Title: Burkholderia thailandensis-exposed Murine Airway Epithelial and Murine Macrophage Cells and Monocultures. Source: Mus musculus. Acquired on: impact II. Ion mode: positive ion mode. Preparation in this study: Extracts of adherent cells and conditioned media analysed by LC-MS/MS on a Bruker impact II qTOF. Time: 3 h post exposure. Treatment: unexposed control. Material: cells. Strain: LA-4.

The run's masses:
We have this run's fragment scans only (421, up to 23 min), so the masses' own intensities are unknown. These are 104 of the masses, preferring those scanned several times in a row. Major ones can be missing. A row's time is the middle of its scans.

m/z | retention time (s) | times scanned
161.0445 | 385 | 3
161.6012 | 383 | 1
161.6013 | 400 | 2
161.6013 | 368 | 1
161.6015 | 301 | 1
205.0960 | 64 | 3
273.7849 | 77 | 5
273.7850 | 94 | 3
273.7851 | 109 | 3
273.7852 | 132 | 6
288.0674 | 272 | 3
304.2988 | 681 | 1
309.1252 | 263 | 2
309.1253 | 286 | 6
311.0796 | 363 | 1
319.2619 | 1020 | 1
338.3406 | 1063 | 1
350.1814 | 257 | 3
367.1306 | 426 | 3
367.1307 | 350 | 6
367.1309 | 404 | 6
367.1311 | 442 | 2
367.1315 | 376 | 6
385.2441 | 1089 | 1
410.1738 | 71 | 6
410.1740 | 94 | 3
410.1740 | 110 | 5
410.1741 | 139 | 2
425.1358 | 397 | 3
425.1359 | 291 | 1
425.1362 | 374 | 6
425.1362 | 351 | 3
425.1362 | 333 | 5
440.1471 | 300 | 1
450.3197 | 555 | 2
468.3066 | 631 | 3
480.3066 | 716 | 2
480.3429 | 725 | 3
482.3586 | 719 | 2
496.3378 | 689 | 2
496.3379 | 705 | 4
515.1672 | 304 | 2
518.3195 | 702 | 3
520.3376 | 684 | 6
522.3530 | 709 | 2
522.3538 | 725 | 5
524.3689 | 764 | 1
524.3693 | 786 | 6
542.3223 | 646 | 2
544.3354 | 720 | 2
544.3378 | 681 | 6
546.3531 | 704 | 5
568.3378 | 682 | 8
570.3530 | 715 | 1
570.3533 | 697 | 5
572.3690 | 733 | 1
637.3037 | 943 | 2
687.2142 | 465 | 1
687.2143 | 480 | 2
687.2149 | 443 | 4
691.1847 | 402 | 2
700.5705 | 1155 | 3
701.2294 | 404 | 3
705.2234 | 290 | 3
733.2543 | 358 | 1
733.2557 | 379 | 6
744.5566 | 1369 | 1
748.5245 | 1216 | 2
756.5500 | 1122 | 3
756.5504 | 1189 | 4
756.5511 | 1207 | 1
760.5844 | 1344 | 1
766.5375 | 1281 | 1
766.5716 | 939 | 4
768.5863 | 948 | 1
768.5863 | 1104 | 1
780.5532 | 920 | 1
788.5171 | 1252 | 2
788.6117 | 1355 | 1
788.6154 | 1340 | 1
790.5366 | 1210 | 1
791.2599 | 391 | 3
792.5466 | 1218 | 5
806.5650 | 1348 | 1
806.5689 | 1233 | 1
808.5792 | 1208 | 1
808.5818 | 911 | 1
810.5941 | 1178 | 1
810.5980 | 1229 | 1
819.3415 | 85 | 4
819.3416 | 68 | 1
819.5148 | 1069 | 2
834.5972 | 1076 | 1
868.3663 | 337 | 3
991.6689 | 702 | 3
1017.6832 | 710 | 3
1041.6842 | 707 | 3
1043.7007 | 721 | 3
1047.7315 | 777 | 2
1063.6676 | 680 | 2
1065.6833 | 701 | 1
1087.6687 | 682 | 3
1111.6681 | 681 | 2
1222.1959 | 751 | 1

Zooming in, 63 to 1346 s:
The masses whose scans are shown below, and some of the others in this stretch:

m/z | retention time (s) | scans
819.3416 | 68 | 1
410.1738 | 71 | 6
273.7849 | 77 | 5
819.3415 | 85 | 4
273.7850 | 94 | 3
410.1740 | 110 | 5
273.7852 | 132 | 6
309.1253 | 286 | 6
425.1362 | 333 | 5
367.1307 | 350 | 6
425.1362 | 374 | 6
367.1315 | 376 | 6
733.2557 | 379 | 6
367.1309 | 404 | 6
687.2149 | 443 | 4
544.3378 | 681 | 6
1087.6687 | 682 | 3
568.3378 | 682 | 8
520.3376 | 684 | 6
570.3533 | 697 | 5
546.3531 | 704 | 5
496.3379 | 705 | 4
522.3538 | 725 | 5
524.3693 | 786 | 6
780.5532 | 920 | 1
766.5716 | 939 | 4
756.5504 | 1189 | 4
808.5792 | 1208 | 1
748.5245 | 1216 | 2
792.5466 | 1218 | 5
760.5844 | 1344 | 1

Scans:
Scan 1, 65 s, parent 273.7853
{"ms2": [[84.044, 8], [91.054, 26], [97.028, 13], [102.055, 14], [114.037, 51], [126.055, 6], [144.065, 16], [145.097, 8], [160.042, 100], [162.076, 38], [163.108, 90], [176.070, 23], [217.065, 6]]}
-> Formula: undetermined. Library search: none.

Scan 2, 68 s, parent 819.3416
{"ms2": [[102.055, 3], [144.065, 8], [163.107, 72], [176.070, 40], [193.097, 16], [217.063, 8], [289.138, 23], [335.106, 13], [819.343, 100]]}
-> Small ions: 163.107 C6H15N2O3+, 144.065 C6H10NO3+. Formula: undetermined. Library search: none.

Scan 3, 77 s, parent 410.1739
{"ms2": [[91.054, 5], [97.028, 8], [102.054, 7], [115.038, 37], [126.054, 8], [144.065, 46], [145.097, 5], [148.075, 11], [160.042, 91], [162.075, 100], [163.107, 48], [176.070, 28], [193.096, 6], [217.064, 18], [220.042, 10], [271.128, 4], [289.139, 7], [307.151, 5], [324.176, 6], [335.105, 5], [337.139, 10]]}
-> Likely magnesium adduct ion: MgC17H31O8Na+.

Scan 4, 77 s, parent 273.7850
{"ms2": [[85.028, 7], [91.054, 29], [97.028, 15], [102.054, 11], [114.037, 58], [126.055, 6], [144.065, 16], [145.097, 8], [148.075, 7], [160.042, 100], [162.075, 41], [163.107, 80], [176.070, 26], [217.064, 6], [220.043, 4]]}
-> Formula: undetermined. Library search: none.

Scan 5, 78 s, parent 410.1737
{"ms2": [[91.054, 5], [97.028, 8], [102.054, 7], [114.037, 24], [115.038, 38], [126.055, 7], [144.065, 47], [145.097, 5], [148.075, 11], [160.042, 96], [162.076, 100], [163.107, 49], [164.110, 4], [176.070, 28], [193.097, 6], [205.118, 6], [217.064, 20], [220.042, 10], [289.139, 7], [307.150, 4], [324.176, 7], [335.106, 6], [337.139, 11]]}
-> Likely magnesium adduct ion: MgC17H31O8Na+.

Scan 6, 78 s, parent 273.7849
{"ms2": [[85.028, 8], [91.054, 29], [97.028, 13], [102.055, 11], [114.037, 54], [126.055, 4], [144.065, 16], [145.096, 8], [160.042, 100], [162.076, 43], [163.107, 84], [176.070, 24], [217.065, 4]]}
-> Formula: undetermined. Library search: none.

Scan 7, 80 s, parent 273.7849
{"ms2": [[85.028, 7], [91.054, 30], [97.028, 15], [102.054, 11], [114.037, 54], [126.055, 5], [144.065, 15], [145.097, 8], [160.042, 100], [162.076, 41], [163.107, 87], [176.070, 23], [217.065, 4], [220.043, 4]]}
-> Formula: undetermined. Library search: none.

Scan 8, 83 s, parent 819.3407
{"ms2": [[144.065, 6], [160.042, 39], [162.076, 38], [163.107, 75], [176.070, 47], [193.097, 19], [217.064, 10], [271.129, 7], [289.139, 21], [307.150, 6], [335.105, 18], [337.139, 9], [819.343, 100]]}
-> Small ions: 163.107 C6H15N2O3+, 162.076 C6H12NO4+, 144.065 C6H10NO3+. Formula: undetermined. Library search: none.

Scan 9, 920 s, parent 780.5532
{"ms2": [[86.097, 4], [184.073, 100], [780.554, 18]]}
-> Ion C44H79NO8P+, likely [M+H]+ of C44H78NO8P; structure open. Class: Glycerophospholipids.
Peak assignments: m/z 86.097 C5H12N+; m/z 780.554 C44H79NO8P+ precursor

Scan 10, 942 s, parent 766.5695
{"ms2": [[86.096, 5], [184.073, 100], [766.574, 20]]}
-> Tentative composition C44H81NO7P+. Class: Glycerophospholipids. A better scan would help confirm this.
Peak assignments: m/z 86.096 C5H12N+; m/z 766.574 C44H81NO7P+ precursor

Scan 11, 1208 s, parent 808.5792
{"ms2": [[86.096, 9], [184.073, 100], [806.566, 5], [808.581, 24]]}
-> Tentative composition C44H84NNaO8P+.
Peak assignments: m/z 86.096 C5H12N+; m/z 808.581 C44H84NNaO8P+ precursor

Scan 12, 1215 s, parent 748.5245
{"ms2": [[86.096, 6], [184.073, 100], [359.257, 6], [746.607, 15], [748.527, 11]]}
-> Tentative composition C43H75NO7P+.
Peak assignments: m/z 86.096 C5H12N+; m/z 359.257 C23H35O3+; m/z 748.527 C43H75NO7P+ precursor

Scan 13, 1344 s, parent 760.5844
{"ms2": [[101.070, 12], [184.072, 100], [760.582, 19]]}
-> Ion C42H83NO8P+, likely [M+H]+ of C42H82NO8P; structure open. Class: Glycerophospholipids. A better scan would help confirm this.

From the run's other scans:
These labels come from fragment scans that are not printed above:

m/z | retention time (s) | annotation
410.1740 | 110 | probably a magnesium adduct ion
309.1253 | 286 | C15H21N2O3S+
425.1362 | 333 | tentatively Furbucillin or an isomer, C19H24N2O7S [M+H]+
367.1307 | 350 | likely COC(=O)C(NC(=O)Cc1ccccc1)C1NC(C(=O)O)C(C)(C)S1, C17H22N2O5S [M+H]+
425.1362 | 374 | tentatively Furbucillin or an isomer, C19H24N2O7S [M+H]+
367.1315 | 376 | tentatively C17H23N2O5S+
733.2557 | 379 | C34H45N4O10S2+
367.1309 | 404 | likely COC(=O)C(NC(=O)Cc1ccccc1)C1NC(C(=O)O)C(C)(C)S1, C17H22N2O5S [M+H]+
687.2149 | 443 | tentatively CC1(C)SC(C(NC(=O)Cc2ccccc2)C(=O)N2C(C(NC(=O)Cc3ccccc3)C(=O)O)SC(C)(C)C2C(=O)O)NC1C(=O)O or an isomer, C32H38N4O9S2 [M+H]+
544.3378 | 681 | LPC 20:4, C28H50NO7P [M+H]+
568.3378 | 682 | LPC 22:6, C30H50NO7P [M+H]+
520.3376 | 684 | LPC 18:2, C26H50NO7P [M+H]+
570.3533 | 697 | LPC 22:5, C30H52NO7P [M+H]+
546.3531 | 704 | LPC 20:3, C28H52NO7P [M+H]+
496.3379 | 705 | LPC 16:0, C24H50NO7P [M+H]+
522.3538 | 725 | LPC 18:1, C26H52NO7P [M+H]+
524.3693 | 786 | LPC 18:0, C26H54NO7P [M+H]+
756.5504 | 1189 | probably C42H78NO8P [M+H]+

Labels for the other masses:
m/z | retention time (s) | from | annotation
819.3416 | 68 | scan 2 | unassigned
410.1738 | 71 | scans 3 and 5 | probably a magnesium adduct ion
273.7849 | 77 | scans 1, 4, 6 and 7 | unassigned
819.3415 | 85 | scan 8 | unassigned
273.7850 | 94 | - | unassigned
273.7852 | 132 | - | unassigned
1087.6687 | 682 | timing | probably [2M+H]+ of the molecule that gives 544.3378 (LPC 20:4)
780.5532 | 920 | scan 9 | probably C44H78NO8P [M+H]+
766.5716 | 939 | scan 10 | tentatively C44H81NO7P+
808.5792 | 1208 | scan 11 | tentatively C44H84NNaO8P+
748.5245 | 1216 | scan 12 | tentatively C43H75NO7P+
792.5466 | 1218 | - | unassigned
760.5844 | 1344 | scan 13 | probably C42H82NO8P [M+H]+

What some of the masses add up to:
- At 681 s, 2 masses probably come from one molecule, LPC 20:4 (C28H50NO7P): 544.3378 [M+H]+ and 1087.6687 [2M+H]+.